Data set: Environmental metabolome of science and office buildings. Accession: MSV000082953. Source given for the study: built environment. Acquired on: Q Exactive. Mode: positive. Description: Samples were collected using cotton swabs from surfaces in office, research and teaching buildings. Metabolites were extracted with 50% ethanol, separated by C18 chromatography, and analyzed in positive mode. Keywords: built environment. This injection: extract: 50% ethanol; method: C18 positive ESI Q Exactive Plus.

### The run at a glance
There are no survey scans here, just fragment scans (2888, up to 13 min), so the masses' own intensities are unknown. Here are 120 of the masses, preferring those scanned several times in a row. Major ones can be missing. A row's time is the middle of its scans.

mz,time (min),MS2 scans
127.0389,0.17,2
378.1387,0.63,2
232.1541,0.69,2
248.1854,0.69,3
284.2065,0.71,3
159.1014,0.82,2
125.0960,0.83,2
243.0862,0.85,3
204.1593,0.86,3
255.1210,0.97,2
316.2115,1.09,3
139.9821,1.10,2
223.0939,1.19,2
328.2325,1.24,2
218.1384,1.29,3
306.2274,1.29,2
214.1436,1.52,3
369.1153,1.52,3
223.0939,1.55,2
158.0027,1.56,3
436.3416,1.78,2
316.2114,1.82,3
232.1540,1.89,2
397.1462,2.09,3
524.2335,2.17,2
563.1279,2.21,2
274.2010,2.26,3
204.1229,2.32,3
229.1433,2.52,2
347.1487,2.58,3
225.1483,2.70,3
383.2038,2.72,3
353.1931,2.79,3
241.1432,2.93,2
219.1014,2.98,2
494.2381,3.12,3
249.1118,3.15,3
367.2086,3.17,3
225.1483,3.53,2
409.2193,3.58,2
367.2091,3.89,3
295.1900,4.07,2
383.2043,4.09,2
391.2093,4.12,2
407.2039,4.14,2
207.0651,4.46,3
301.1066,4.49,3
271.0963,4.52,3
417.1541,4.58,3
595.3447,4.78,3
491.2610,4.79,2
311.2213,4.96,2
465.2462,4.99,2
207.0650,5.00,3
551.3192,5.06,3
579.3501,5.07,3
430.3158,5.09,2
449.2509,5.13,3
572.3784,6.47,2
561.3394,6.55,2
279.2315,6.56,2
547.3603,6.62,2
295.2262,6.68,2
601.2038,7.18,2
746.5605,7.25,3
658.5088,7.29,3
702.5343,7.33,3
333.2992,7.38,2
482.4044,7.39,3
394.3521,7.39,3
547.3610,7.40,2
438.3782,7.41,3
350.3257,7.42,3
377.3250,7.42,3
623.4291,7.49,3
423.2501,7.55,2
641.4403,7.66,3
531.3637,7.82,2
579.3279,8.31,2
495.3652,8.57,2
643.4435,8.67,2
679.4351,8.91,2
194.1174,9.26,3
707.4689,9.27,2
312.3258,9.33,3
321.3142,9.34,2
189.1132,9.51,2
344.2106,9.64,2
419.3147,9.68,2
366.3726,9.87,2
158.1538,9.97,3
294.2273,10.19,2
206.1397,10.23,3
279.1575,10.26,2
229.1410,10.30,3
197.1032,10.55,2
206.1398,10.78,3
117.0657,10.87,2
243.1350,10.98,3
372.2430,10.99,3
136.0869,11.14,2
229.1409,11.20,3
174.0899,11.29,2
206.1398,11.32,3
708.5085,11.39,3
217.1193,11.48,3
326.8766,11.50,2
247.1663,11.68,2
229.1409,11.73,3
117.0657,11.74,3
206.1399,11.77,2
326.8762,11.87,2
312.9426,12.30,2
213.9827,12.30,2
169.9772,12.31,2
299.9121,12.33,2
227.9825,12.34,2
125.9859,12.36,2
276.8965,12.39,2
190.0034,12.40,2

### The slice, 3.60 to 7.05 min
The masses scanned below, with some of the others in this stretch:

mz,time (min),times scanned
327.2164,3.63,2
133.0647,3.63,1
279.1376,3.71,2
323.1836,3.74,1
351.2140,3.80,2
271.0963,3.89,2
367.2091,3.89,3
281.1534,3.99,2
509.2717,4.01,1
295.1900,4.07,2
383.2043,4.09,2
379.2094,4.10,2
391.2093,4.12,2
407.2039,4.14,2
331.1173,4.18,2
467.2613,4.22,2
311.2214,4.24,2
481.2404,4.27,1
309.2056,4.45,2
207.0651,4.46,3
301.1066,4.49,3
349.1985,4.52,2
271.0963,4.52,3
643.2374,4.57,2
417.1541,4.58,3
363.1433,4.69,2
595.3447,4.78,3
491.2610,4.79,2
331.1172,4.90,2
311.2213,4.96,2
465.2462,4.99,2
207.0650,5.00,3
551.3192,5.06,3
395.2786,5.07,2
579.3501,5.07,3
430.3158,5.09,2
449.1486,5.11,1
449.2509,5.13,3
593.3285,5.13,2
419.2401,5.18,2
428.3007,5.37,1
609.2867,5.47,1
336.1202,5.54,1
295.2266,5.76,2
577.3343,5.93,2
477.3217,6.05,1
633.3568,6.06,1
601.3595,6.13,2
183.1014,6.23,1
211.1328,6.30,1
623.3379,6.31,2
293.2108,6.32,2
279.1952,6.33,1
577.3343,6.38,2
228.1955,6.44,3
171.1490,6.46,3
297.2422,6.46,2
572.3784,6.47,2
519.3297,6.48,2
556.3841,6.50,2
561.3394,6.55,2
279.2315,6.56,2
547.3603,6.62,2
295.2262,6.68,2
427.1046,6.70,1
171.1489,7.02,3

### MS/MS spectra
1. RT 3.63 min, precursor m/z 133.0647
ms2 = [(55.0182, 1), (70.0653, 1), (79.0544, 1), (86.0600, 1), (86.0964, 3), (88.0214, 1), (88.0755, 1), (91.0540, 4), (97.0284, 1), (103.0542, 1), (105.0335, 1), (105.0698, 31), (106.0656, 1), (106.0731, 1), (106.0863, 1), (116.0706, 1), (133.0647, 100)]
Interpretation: Precursor loses CO to 105.0698, C2H2O to 91.0540. Small ions: 105.0698 C8H9+, 91.0540 C7H7+, 86.0964 C5H12N+.

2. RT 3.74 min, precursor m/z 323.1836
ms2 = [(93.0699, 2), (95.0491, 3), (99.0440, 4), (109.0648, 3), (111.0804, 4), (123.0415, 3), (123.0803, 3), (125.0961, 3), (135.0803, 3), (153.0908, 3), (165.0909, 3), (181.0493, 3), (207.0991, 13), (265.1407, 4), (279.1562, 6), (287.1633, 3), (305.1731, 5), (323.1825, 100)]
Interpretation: Precursor loses H2O to 305.1731, 2 H2O to 287.1633. Small ions: 165.0909 C10H13O2+, 153.0908 C9H13O2+, 135.0803 C9H11O+, 123.0803 C8H11O+, 111.0804 C7H11O+, 109.0648 C7H9O+, 99.0440 C5H7O2+, 95.0491 C6H7O+, 93.0699 C7H9+.

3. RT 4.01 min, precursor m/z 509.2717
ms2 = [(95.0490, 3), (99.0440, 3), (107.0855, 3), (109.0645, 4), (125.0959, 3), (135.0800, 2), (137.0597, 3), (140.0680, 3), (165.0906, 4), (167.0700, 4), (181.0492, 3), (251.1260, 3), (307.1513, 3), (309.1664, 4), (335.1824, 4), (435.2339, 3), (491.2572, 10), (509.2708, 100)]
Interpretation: Small ions: 137.0597 C8H9O2+, 135.0800 C9H11O+, 109.0645 C7H9O+, 107.0855 C8H11+, 99.0440 C5H7O2+, 95.0490 C6H7O+.

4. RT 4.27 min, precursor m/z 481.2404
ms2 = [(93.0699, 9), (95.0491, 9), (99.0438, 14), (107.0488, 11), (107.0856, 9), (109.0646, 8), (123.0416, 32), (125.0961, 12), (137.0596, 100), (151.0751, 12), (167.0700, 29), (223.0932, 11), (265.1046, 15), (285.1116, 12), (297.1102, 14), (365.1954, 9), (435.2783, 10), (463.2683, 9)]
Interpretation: Best ion formula, uncertain: C23H38NaO9+. Another ion of the same compound would help confirm this. Estimated probability 0.66.
Assigned peaks:
- 365.1954 C20H29O6+
- 265.1046 C12H18NaO5+
- 223.0932 C10H16NaO4+
- 167.0700 C9H11O3+
- 151.0751 C9H11O2+
- 137.0596 C8H9O2+
- 123.0416 C5H8NaO2+
- 109.0646 C7H9O+
- 107.0856 C8H11+
- 107.0488 C7H7O+
- 99.0438 C5H7O2+
- 95.0491 C6H7O+
- 93.0699 C7H9+

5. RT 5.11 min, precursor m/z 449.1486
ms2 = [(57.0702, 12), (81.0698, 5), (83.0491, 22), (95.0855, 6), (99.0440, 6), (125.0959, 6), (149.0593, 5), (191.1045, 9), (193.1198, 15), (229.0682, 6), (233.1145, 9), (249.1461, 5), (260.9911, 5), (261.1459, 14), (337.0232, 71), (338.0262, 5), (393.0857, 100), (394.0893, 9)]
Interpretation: Precursor loses C4H8 to 393.0857. Small ions: 99.0440 C5H7O2+, 95.0855 C7H11+, 83.0491 C5H7O+, 81.0698 C6H9+, 57.0702 C4H9+.

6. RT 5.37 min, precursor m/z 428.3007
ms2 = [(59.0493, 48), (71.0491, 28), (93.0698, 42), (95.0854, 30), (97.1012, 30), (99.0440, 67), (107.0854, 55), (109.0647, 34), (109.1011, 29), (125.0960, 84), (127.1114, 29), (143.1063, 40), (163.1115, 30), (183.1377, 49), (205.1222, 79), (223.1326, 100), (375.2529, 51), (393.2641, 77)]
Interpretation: Likely formula C23H38O6 ([M+NH4]+, ion C23H42NO6+). Estimated probability 0.85.
Assigned peaks:
- 393.2641 C23H37O5+ loss of H2O + NH3
- 375.2529 C23H35O4+ loss of 2 H2O + NH3
- 223.1326 C13H19O3+
- 205.1222 C13H17O2+
- 183.1377 C11H19O2+
- 163.1115 C11H15O+
- 143.1063 C8H15O2+
- 127.1114 C8H15O+
- 109.1011 C8H13+
- 109.0647 C7H9O+
- 107.0854 C8H11+
- 99.0440 C5H7O2+
- 97.1012 C7H13+
- 95.0854 C7H11+
- 93.0698 C7H9+
- 71.0491 C4H7O+
- 59.0493 C3H7O+

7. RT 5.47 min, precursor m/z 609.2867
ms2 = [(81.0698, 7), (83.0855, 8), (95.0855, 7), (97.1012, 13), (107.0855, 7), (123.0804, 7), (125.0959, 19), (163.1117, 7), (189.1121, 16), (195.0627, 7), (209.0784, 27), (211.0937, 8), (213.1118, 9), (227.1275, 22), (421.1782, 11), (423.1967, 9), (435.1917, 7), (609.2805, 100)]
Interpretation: Small ions: 163.1117 C11H15O+, 123.0804 C8H11O+, 107.0855 C8H11+, 97.1012 C7H13+, 95.0855 C7H11+, 83.0855 C6H11+, 81.0698 C6H9+.

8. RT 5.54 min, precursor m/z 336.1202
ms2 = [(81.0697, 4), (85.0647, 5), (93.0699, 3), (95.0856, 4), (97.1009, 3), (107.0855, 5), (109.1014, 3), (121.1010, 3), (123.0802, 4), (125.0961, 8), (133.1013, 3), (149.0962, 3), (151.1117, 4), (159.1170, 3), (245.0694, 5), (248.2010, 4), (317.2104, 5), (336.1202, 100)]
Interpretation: [M+Na]+ of C18H19NO4, probably Coumarin 314, CCOC(=O)c1cc2cc3c4c(c2oc1=O)CCCN4CCC3. Another ion of the same compound would help confirm this. Estimated probability 0.89.
Assigned peaks:
- 336.1202 precursor
- 159.1170 C12H15+
- 151.1117 C10H15O+
- 149.0962 C10H13O+
- 133.1013 C10H13+
- 123.0802 C8H11O+
- 121.1010 C9H13+
- 109.1014 C8H13+
- 107.0855 C8H11+
- 97.1009 C7H13+
- 95.0856 C7H11+
- 93.0699 C7H9+
- 85.0647 C5H9O+
- 81.0697 C6H9+

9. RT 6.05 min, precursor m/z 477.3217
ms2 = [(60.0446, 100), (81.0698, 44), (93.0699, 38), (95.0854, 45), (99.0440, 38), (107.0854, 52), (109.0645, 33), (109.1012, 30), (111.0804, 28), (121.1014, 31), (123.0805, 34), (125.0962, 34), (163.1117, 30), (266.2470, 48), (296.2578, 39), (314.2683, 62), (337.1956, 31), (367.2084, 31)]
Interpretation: Best ion formula, uncertain: C28H45O6+. This scan alone may not settle the call. Estimated probability 0.87.
Assigned peaks:
- 163.1117 C11H15O+
- 123.0805 C8H11O+
- 121.1014 C9H13+
- 111.0804 C7H11O+
- 109.1012 C8H13+
- 109.0645 C7H9O+
- 107.0854 C8H11+
- 99.0440 C5H7O2+
- 95.0854 C7H11+
- 93.0699 C7H9+
- 81.0698 C6H9+

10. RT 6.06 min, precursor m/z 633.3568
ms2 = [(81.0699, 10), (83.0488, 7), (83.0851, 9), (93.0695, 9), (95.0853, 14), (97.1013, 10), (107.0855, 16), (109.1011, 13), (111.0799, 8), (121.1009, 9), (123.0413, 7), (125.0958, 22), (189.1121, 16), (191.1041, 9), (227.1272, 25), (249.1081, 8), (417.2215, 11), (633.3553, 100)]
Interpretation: Small ions: 121.1009 C9H13+, 111.0799 C7H11O+, 109.1011 C8H13+, 107.0855 C8H11+, 97.1013 C7H13+, 95.0853 C7H11+, 93.0695 C7H9+, 83.0851 C6H11+, 83.0488 C5H7O+, 81.0699 C6H9+.

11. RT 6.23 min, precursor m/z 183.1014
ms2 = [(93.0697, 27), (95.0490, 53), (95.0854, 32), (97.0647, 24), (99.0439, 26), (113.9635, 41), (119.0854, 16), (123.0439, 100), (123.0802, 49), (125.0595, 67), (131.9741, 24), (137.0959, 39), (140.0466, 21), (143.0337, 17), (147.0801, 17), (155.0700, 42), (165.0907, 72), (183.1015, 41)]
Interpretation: Likely formula C10H14O3 ([M+H]+, ion C10H15O3+). Estimated probability 0.91.
Assigned peaks:
- 183.1015 precursor
- 165.0907 C10H13O2+ loss of H2O
- 155.0700 C8H11O3+ loss of C2H4
- 147.0801 C10H11O+ loss of 2 H2O
- 140.0466 C7H8O3+•
- 137.0959 C9H13O+ loss of CH2O2
- 125.0595 C7H9O2+ loss of C3H6O
- 123.0802 C8H11O+ loss of C2H4O2
- 123.0439 C7H7O2+ loss of C3H8O
- 119.0854 C9H11+ loss of CH2O2 + H2O
- 99.0439 C5H7O2+ loss of C5H8O
- 97.0647 C6H9O+ loss of C4H6O2
- 95.0854 C7H11+ loss of C3H4O3
- 95.0490 C6H7O+ loss of C4H8O2
- 93.0697 C7H9+ loss of C3H6O3

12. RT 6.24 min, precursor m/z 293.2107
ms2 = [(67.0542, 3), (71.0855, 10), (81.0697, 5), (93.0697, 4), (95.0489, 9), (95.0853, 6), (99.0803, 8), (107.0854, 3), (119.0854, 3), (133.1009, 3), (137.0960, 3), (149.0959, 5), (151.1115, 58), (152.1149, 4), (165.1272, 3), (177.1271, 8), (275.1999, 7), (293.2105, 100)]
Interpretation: Composition C18H29O3+; not identified further. Estimated probability 1.00.
Assigned peaks:
- 293.2105 precursor
- 275.1999 C18H27O2+ loss of H2O
- 177.1271 C12H17O+
- 165.1272 C11H17O+
- 151.1115 C10H15O+
- 149.0959 C10H13O+
- 137.0960 C9H13O+
- 133.1009 C10H13+
- 119.0854 C9H11+
- 107.0854 C8H11+
- 99.0803 C6H11O+
- 95.0853 C7H11+
- 95.0489 C6H7O+
- 93.0697 C7H9+
- 81.0697 C6H9+
- 71.0855 C5H11+
- 67.0542 C5H7+

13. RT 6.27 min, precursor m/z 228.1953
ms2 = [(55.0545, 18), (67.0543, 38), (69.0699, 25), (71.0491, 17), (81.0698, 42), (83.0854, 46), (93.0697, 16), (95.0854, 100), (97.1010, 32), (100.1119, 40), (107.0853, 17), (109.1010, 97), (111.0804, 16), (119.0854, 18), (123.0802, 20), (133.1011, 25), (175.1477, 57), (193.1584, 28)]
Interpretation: Composition C13H26NO2+; not identified further. Estimated probability 1.00.
Assigned peaks:
- 193.1584 C13H21O+ loss of H2O + NH3
- 175.1477 C13H19+ loss of 2 H2O + NH3
- 133.1011 C10H13+
- 123.0802 C8H11O+
- 119.0854 C9H11+
- 111.0804 C7H11O+
- 109.1010 C8H13+
- 107.0853 C8H11+
- 100.1119 C6H14N+
- 97.1010 C7H13+
- 95.0854 C7H11+
- 93.0697 C7H9+
- 83.0854 C6H11+
- 81.0698 C6H9+
- 71.0491 C4H7O+
- 69.0699 C5H9+
- 67.0543 C5H7+
- 55.0545 C4H7+

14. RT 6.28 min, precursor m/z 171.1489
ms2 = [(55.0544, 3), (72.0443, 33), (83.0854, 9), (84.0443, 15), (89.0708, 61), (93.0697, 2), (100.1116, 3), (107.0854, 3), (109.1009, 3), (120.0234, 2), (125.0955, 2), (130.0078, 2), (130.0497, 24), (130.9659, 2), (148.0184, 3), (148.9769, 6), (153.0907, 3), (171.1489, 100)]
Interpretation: Likely formula C9H18N2O ([M+H]+, ion C9H19N2O+). Estimated probability 0.92.
Structure candidates for C9H18N2O [M+H]+, most likely first:
- 3-Cyclohexyl-1,1-dimethylurea, CN(C)C(=O)NC1CCCCC1, p=0.14
- other, p=0.86
Assigned peaks:
- 171.1489 precursor
- 109.1009 C8H13+ loss of CH6N2O
- 107.0854 C8H11+
- 100.1116 C6H14N+ loss of C3H5NO
- 89.0708 C3H9N2O+ loss of C6H10
- 84.0443 C4H6NO+ loss of C5H13N
- 83.0854 C6H11+ loss of C3H8N2O
- 72.0443 C3H6NO+ loss of C6H13N
- 55.0544 C4H7+

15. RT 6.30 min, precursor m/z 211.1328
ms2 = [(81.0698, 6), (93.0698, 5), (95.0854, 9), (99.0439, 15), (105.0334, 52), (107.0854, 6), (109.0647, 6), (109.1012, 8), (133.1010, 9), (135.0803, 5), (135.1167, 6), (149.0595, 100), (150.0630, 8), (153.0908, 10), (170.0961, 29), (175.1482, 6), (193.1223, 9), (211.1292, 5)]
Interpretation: Composition C12H19O3+; not identified further. Estimated probability 1.00.
Assigned peaks:
- 193.1223 C12H17O2+ loss of H2O
- 153.0908 C9H13O2+ loss of C3H6O
- 149.0595 C9H9O2+
- 135.1167 C10H15+ loss of C2H4O3
- 135.0803 C9H11O+ loss of C3H8O2
- 133.1010 C10H13+ loss of C2H6O3
- 109.1012 C8H13+
- 109.0647 C7H9O+
- 107.0854 C8H11+
- 105.0334 C7H5O+
- 99.0439 C5H7O2+
- 95.0854 C7H11+
- 93.0698 C7H9+
- 81.0698 C6H9+

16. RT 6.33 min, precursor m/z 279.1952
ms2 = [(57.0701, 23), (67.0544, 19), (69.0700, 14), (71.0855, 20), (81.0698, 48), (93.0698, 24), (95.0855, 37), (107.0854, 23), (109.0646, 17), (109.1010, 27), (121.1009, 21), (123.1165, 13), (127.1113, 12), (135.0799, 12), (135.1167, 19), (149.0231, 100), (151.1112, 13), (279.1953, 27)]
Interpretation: Composition C17H27O3+; not identified further. Estimated probability 1.00.
Assigned peaks:
- 279.1953 precursor
- 151.1112 C10H15O+
- 135.1167 C10H15+
- 135.0799 C9H11O+
- 127.1113 C8H15O+
- 123.1165 C9H15+
- 121.1009 C9H13+
- 109.1010 C8H13+
- 109.0646 C7H9O+
- 107.0854 C8H11+
- 95.0855 C7H11+
- 93.0698 C7H9+
- 81.0698 C6H9+
- 71.0855 C5H11+
- 69.0700 C5H9+
- 67.0544 C5H7+
- 57.0701 C4H9+

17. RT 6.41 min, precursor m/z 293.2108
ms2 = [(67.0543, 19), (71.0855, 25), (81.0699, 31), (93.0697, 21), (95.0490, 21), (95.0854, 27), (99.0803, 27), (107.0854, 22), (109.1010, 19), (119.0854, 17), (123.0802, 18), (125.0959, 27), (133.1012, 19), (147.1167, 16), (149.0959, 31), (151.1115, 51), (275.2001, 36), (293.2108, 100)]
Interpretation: Best ion formula, uncertain: C18H29O3+. Estimated probability 0.80.
Assigned peaks:
- 293.2108 precursor
- 275.2001 C18H27O2+ loss of H2O
- 151.1115 C10H15O+
- 149.0959 C10H13O+
- 147.1167 C11H15+
- 133.1012 C10H13+
- 123.0802 C8H11O+
- 119.0854 C9H11+
- 109.1010 C8H13+
- 107.0854 C8H11+
- 99.0803 C6H11O+
- 95.0854 C7H11+
- 95.0490 C6H7O+
- 93.0697 C7H9+
- 81.0699 C6H9+
- 71.0855 C5H11+
- 67.0543 C5H7+

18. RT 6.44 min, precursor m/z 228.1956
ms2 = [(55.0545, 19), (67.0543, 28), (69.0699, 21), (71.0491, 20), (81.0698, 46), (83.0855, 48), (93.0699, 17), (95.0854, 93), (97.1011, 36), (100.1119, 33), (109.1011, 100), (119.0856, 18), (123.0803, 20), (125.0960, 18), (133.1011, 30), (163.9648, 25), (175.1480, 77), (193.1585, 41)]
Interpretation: Composition C13H26NO2+; not identified further. Estimated probability 1.00.
Assigned peaks:
- 193.1585 C13H21O+ loss of H2O + NH3
- 175.1480 C13H19+ loss of 2 H2O + NH3
- 133.1011 C10H13+
- 123.0803 C8H11O+
- 119.0856 C9H11+
- 109.1011 C8H13+
- 100.1119 C6H14N+
- 97.1011 C7H13+
- 95.0854 C7H11+
- 93.0699 C7H9+
- 83.0855 C6H11+
- 81.0698 C6H9+
- 71.0491 C4H7O+
- 69.0699 C5H9+
- 67.0543 C5H7+
- 55.0545 C4H7+

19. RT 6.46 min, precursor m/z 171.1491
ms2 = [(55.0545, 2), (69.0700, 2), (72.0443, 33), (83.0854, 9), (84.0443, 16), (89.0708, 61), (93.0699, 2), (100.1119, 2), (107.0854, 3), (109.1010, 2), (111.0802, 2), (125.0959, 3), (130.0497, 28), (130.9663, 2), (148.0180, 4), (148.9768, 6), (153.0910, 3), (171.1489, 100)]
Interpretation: Likely formula C9H18N2O ([M+H]+, ion C9H19N2O+). Estimated probability 0.92.
Structure candidates for C9H18N2O [M+H]+, most likely first:
- 3-Cyclohexyl-1,1-dimethylurea, CN(C)C(=O)NC1CCCCC1, p=0.14
- other, p=0.86
Assigned peaks:
- 171.1489 precursor
- 107.0854 C8H11+
- 89.0708 C3H9N2O+ loss of C6H10
- 84.0443 C4H6NO+ loss of C5H13N
- 83.0854 C6H11+ loss of C3H8N2O
- 72.0443 C3H6NO+ loss of C6H13N
- 55.0545 C4H7+

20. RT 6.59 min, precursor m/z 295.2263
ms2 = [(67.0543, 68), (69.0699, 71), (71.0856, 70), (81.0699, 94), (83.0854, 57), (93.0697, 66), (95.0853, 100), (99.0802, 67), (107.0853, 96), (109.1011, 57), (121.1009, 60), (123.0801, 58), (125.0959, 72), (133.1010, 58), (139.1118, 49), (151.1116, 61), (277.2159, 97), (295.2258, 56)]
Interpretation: Composition C18H31O3+; not identified further. Estimated probability 1.00.
Assigned peaks:
- 295.2258 precursor
- 277.2159 C18H29O2+ loss of H2O
- 151.1116 C10H15O+
- 139.1118 C9H15O+
- 133.1010 C10H13+
- 123.0801 C8H11O+
- 121.1009 C9H13+
- 109.1011 C8H13+
- 107.0853 C8H11+
- 99.0802 C6H11O+
- 95.0853 C7H11+
- 93.0697 C7H9+
- 83.0854 C6H11+
- 81.0699 C6H9+
- 71.0856 C5H11+
- 69.0699 C5H9+
- 67.0543 C5H7+

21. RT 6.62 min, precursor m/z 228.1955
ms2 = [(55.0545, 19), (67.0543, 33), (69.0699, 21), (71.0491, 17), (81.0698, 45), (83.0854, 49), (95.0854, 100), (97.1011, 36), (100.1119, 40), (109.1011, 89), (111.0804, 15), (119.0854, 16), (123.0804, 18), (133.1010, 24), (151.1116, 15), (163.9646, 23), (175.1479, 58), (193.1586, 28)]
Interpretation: Composition C13H26NO2+; not identified further. Estimated probability 1.00. Likely class: Fatty Acyls.
Assigned peaks:
- 193.1586 C13H21O+ loss of H2O + NH3
- 175.1479 C13H19+ loss of 2 H2O + NH3
- 151.1116 C10H15O+
- 133.1010 C10H13+
- 123.0804 C8H11O+
- 119.0854 C9H11+
- 111.0804 C7H11O+
- 109.1011 C8H13+
- 100.1119 C6H14N+
- 97.1011 C7H13+
- 95.0854 C7H11+
- 83.0854 C6H11+
- 81.0698 C6H9+
- 71.0491 C4H7O+
- 69.0699 C5H9+
- 67.0543 C5H7+
- 55.0545 C4H7+

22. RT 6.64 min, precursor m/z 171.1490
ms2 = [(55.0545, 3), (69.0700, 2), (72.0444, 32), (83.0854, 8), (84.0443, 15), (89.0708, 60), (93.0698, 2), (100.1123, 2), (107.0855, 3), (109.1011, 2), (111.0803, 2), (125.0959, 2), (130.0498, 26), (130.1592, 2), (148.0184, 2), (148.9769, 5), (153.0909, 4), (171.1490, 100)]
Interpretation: Likely formula C9H18N2O ([M+H]+, ion C9H19N2O+). Estimated probability 0.92.
Structure candidates for C9H18N2O [M+H]+, most likely first:
- 3-Cyclohexyl-1,1-dimethylurea, CN(C)C(=O)NC1CCCCC1, p=0.14
- other, p=0.86
Assigned peaks:
- 171.1490 precursor
- 107.0855 C8H11+
- 89.0708 C3H9N2O+ loss of C6H10
- 84.0443 C4H6NO+ loss of C5H13N
- 83.0854 C6H11+ loss of C3H8N2O
- 72.0444 C3H6NO+ loss of C6H13N
- 55.0545 C4H7+

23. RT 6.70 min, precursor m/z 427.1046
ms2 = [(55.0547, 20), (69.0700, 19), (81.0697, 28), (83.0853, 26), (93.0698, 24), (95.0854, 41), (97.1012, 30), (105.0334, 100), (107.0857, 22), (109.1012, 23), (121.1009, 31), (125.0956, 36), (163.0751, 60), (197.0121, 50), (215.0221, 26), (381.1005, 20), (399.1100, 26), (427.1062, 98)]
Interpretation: Precursor loses CO to 399.1100, CH2O2 to 381.1005. Small ions: 121.1009 C9H13+, 109.1012 C8H13+, 107.0857 C8H11+, 97.1012 C7H13+, 95.0854 C7H11+, 93.0698 C7H9+, 83.0853 C6H11+, 81.0697 C6H9+, 69.0700 C5H9+, 55.0547 C4H7+.

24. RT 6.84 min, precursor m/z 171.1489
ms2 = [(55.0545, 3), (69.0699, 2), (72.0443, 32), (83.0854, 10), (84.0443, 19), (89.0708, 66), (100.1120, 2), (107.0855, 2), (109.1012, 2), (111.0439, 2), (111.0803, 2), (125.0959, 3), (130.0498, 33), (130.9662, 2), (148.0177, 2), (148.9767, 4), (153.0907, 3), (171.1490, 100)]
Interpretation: Likely formula C9H18N2O ([M+H]+, ion C9H19N2O+). Estimated probability 0.92.
Structure candidates for C9H18N2O [M+H]+, most likely first:
- 3-Cyclohexyl-1,1-dimethylurea, CN(C)C(=O)NC1CCCCC1, p=0.14
- other, p=0.86
Assigned peaks:
- 171.1490 precursor
- 89.0708 C3H9N2O+ loss of C6H10
- 84.0443 C4H6NO+ loss of C5H13N
- 83.0854 C6H11+ loss of C3H8N2O
- 72.0443 C3H6NO+ loss of C6H13N
- 55.0545 C4H7+

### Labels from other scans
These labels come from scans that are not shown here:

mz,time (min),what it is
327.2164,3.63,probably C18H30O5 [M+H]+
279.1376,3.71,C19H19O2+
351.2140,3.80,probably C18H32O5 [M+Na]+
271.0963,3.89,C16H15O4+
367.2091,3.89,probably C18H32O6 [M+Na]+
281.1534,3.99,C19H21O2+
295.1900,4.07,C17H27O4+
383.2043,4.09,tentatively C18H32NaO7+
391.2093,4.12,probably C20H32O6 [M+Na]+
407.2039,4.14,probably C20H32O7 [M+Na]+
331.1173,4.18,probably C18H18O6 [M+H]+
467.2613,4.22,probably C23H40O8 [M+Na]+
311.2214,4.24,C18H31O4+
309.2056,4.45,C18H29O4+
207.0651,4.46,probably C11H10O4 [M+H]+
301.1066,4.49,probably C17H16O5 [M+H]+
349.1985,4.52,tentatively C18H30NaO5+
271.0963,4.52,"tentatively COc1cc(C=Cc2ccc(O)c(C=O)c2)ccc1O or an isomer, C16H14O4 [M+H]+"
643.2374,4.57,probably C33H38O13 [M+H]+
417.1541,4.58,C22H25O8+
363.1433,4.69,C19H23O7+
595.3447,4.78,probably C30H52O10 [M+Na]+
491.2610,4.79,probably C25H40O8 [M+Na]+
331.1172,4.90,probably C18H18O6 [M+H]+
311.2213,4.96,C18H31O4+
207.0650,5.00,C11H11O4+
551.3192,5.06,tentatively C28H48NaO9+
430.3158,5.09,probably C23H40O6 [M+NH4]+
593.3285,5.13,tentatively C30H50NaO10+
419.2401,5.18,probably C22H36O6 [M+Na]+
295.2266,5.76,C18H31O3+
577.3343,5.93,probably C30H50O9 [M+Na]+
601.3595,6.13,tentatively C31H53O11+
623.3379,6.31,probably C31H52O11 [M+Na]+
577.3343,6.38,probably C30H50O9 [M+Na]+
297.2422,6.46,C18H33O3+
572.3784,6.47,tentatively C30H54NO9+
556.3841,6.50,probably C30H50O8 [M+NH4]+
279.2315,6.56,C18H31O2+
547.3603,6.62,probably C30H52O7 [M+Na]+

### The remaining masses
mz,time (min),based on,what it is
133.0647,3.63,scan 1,unlabelled
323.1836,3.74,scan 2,unlabelled
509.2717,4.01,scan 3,unlabelled
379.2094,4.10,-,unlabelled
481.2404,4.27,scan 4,tentatively C23H38NaO9+
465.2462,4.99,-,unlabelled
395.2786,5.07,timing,probably [M+H-H2O]+ of the molecule that gives 430.3158 (C23H40O6)
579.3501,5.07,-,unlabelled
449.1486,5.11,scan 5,unlabelled
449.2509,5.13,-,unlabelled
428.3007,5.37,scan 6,probably C23H38O6 [M+NH4]+
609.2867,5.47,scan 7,unlabelled
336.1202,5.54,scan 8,"likely Coumarin 314, C18H19NO4 [M+Na]+, usually a lab contaminant"
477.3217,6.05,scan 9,tentatively C28H45O6+
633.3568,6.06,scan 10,unlabelled
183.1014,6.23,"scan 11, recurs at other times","probably C10H14O3 [M+H]+ (perhaps background, or a peak's tail)"
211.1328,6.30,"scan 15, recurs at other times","C12H19O3+ (perhaps background, or a peak's tail)"
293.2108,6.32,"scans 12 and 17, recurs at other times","C18H29O3+ (perhaps background, or a peak's tail)"
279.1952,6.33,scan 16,C17H27O3+
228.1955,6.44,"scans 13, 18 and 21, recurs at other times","C13H26NO2+ (perhaps background, or a peak's tail)"
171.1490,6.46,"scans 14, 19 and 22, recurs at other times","probably C9H18N2O [M+H]+ (perhaps background, or a peak's tail)"
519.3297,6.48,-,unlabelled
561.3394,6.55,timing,probably [M+Na]+ of the molecule that gives 556.3841 (C30H50O8)
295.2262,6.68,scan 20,C18H31O3+
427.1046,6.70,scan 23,unlabelled
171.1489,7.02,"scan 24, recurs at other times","probably C9H18N2O [M+H]+ (perhaps background, or a peak's tail)"

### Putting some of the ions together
- At 5.09 min, 2 masses probably come from one molecule, C23H40O6: 430.3158 [M+NH4]+ and 395.2786 [M+H-H2O]+.
- At 6.50 min, 2 masses probably come from one molecule, C30H50O8: 556.3841 [M+NH4]+ and 561.3394 [M+Na]+.